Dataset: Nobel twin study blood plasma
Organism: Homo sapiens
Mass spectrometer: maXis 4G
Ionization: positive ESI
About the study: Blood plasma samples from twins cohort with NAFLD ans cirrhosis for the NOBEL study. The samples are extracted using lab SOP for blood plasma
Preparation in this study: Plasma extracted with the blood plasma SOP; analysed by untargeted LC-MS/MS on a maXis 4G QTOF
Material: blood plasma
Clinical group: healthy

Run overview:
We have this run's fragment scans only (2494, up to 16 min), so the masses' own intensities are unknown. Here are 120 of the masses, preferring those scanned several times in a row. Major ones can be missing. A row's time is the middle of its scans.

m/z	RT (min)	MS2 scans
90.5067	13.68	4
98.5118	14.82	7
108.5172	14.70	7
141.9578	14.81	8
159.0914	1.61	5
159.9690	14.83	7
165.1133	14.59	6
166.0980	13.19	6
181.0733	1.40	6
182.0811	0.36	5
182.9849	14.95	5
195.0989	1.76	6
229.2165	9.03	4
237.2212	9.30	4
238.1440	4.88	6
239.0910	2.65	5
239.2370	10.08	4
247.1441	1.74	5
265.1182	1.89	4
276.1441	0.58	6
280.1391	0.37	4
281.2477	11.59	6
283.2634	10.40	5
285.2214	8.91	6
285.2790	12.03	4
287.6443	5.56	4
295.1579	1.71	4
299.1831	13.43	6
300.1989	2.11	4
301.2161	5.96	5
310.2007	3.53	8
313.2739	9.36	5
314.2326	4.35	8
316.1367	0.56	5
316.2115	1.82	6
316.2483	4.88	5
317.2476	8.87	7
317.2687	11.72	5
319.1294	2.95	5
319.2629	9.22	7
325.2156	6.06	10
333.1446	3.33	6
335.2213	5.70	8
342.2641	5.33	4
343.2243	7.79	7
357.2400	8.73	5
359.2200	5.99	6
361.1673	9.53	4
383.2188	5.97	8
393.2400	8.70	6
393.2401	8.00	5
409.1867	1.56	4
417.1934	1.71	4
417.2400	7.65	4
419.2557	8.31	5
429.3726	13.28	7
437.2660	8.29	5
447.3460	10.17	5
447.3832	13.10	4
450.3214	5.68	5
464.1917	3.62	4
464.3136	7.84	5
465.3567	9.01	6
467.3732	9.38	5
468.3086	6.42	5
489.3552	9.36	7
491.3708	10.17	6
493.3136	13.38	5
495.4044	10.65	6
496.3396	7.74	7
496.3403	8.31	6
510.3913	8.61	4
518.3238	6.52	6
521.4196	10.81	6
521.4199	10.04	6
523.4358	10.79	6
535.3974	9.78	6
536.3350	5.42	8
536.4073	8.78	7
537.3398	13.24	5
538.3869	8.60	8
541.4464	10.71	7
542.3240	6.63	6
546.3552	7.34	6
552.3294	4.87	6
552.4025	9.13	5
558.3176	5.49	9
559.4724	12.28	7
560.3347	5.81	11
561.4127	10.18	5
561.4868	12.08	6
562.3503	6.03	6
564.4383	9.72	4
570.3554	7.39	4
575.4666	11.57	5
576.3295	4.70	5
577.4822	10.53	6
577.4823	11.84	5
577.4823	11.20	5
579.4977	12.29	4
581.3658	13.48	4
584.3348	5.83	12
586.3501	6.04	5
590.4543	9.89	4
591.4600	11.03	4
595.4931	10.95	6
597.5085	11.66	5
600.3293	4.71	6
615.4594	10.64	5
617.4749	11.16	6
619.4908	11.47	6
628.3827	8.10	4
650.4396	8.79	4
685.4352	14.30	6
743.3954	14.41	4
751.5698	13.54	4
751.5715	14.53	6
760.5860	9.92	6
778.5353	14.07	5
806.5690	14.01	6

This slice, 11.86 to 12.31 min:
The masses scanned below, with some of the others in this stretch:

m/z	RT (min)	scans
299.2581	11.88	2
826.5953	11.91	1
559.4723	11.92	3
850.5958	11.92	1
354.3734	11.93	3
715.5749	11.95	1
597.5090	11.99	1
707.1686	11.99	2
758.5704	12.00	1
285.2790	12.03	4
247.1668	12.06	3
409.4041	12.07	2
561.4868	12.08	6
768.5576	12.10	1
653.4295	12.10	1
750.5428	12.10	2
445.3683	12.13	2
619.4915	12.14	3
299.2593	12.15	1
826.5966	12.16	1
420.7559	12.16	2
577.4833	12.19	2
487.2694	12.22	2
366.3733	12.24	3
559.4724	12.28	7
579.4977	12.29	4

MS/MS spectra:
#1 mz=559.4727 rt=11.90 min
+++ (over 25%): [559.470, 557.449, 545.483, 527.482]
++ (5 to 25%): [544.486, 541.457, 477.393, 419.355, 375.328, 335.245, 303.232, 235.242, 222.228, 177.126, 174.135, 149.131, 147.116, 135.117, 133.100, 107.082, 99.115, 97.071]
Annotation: Tentative composition C36H63O4+. A better scan would help confirm this.

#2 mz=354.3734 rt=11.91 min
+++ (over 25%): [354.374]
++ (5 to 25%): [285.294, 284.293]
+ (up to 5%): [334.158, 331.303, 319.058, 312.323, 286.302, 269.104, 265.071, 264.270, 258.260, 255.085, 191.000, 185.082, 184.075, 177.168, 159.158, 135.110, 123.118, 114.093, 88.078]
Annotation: [M+H]+ of C23H47NO; probably amylamine-C18:0, CCCCCCCCCCCCCCCCCC(=O)NCCCCC or a near isomer. (p = 0.74).
Peak assignments:
m/z 284.293 C18H38NO+ loss of C5H10
m/z 354.374 C23H48NO+ precursor

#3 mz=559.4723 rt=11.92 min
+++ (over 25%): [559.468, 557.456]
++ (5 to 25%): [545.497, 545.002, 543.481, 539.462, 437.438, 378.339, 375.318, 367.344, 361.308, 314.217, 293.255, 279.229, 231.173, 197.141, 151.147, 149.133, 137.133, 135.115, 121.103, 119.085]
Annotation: Tentative composition C36H63O4+.

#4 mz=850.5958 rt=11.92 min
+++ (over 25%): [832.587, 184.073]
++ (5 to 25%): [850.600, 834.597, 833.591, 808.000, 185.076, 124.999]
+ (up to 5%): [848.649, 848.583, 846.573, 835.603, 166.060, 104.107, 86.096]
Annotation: Probably PC 40:6;O, C48H84NO9P, as [M+H]+. (p = 0.86).
Peak assignments:
m/z 124.999 C2H6O4P+
m/z 184.073 C5H15NO4P+
m/z 850.600 C48H85NO9P+ precursor

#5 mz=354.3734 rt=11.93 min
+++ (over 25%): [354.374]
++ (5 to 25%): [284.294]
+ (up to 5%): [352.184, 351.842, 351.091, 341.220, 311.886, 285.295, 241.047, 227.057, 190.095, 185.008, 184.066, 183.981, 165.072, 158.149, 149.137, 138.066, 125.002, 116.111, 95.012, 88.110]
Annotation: Ion C23H48NO+, likely [M+H]+ of C23H47NO; structure open. (p = 0.97).
Peak assignments:
m/z 284.294 C18H38NO+ loss of C5H10
m/z 354.374 C23H48NO+ precursor

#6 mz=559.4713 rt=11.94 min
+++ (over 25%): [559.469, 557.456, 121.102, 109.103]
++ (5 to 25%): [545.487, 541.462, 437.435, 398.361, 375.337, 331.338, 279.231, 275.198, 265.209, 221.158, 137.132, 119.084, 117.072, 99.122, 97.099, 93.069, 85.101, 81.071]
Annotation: Tentative composition C36H63O4+.

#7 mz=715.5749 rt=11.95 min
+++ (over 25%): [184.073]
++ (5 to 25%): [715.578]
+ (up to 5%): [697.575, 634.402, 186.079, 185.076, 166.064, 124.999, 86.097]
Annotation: Lipid: SM 35:2;O2 (C40H79N2O6P, [M+H]+). Only the total of carbons and double bonds is known.
Peak assignments:
m/z 184.073 C5H15NO4P+
m/z 715.578 C40H80N2O6P+ precursor

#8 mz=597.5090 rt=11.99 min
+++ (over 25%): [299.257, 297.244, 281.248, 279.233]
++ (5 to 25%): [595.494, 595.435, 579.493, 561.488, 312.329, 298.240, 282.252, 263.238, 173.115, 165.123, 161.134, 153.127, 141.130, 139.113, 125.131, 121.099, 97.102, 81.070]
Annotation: Composition C36H69O6+; not identified further.

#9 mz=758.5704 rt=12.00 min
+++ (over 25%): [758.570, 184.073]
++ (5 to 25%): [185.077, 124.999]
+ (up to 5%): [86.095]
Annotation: A weak lead: PC 34:2, C42H80NO8P, [M+H]+. (p = 0.54).
Peak assignments:
m/z 124.999 C2H6O4P+
m/z 184.073 C5H15NO4P+
m/z 758.570 C42H81NO8P+ precursor

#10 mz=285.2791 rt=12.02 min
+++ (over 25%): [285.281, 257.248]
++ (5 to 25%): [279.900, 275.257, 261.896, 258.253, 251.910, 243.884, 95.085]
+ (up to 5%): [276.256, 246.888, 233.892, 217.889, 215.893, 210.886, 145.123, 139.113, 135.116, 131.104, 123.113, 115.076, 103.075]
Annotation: Precursor loses C2H4 to 257.248. No formula scored well. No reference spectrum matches.

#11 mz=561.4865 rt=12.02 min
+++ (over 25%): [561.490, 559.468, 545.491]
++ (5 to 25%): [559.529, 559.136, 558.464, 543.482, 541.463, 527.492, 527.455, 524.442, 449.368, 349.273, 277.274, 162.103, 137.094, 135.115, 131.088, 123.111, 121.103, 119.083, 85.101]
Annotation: Small ions: 162.103 C9H12N3+, 85.101 C6H13+. No formula scored well. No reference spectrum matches.

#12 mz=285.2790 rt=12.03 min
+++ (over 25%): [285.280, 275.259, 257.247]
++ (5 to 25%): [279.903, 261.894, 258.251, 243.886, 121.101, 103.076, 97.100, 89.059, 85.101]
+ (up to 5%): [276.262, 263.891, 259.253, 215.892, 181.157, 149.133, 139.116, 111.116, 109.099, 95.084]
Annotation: [M+H]+ of C18H36O2; a weak lead is ethyl hexadecanoate, CCCCCCCCCCCCCCCC(=O)OCC or something close to it. (p = 0.69). Class: Fatty Acyls.
Peak assignments:
m/z 85.101 C6H13+
m/z 97.100 C7H13+ loss of C11H24O2
m/z 121.101 C9H13+
m/z 257.247 C16H33O2+ loss of C2H4
m/z 285.280 C18H37O2+ precursor

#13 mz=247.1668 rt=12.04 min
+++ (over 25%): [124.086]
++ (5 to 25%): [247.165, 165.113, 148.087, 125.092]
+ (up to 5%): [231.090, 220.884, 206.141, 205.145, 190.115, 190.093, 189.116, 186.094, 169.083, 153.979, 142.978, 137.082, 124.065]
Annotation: Composition C12H19N6+; not identified further. A better scan would help confirm this. (p = 0.97).
Peak assignments:
m/z 124.086 C6H10N3+ loss of C6H9N3
m/z 148.087 C8H10N3+ loss of C4H9N3
m/z 165.113 C8H13N4+ loss of C4H6N2
m/z 247.165 C12H19N6+ precursor

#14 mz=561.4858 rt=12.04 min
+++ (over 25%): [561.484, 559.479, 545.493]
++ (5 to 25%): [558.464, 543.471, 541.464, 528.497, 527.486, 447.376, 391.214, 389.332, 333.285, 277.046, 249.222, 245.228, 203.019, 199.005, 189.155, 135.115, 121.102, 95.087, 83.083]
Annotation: Tentative composition C36H65O4+. A better scan would help confirm this.

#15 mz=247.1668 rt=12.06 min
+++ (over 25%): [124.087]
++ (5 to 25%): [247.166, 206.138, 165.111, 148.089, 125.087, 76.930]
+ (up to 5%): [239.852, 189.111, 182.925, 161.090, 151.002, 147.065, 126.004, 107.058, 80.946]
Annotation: Composition C12H19N6+; not identified further. A better scan would help confirm this. (p = 0.97).
Peak assignments:
m/z 124.087 C6H10N3+ loss of C6H9N3
m/z 247.166 C12H19N6+ precursor

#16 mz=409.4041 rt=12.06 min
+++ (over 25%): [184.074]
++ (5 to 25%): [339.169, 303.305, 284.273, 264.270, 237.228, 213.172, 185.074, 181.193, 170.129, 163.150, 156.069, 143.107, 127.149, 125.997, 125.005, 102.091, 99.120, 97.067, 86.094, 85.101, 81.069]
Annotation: Small ions: 170.129 C8H16N3O+, 102.091 C5H12NO+, 85.101 C6H13+. No formula scored well. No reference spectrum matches.

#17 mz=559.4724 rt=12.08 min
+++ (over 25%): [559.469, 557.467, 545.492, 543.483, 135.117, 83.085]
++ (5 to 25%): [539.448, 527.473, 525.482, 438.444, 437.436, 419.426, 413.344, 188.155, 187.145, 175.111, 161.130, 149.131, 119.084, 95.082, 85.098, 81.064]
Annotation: Composition C36H63O4+; not identified further. A better scan would help confirm this. Some main peaks are unassigned, so the spectrum may be mixed.

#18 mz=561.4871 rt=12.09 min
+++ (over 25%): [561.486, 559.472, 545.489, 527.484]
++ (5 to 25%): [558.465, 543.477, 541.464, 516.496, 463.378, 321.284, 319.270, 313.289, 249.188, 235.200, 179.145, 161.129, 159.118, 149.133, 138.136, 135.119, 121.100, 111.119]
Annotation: Composition C36H65O4+; not identified further.

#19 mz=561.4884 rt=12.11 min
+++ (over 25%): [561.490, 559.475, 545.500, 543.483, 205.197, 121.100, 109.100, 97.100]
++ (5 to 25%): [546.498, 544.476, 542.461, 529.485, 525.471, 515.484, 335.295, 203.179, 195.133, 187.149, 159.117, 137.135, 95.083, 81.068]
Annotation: Tentative composition C36H65O4+. A better scan would help confirm this.

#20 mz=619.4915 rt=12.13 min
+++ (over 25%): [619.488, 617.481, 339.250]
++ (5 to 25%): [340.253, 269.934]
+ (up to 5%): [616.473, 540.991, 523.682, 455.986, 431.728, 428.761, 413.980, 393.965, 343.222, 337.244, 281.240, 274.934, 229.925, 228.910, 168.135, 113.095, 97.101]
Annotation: Tentative composition C36H68NaO6+. A better scan would help confirm this.

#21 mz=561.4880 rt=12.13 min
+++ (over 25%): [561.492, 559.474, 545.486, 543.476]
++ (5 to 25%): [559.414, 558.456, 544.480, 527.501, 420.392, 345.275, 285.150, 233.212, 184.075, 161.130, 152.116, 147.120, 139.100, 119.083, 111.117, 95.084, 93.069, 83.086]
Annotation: Tentative composition C36H65O4+.

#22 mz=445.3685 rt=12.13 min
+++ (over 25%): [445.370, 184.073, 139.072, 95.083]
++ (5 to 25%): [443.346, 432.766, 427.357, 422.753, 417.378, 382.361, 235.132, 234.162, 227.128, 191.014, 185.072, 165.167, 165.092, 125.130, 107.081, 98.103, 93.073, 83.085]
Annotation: Precursor loses H2O to 427.357. Small ions: 107.081 C3H11N2O2+, 83.085 C6H11+. No formula scored well. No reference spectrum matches.

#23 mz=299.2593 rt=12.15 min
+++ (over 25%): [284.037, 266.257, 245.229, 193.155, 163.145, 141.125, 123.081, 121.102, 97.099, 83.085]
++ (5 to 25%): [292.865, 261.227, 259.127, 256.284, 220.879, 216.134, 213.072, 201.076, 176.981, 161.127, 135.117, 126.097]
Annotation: Small ions: 83.085 C6H11+. No formula scored well. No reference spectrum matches.

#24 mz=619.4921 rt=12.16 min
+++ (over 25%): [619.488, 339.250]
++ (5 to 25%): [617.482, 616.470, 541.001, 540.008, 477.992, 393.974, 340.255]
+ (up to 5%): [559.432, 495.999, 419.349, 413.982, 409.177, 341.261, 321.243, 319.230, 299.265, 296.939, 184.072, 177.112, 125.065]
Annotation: Tentative composition C36H68NaO6+. A better scan would help confirm this.

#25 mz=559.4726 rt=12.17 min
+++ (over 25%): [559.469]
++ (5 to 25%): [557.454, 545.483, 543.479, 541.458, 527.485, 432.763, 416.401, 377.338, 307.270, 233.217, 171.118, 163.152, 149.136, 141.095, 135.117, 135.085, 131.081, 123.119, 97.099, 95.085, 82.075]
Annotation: Tentative composition C36H63O4+. A better scan would help confirm this.

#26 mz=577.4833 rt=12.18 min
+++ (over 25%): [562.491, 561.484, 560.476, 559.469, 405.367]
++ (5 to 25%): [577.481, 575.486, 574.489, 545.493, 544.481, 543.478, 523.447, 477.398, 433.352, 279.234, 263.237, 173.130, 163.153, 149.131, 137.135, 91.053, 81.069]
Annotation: Tentative composition C36H65O5+.

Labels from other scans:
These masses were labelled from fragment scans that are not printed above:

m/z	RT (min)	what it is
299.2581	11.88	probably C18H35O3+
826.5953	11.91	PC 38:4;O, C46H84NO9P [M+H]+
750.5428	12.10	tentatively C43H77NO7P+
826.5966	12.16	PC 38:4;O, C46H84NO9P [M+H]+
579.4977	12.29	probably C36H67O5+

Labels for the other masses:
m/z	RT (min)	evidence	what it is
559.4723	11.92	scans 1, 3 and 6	tentatively C36H63O4+
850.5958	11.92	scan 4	likely PC 40:6;O, C48H84NO9P [M+H]+
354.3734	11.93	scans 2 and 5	likely amylamine-C18:0 or an isomer, C23H47NO [M+H]+
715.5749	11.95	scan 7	SM 35:2;O2, C40H79N2O6P [M+H]+
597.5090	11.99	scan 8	probably C36H69O6+
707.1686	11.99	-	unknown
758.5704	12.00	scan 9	tentatively PC 34:2, C42H80NO8P [M+H]+
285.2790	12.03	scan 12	tentatively ethyl hexadecanoate or an isomer, C18H36O2 [M+H]+
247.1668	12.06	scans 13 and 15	probably C12H19N6+
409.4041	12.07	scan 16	unknown
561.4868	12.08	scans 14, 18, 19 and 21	tentatively C36H65O4+
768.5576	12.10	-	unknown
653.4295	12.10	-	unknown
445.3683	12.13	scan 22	unknown
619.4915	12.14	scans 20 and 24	tentatively C36H68NaO6+
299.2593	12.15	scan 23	unknown
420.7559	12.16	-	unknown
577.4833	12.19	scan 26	tentatively C36H65O5+
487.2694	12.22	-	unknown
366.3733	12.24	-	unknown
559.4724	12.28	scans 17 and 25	probably C36H63O4+ (the spectrum may be mixed)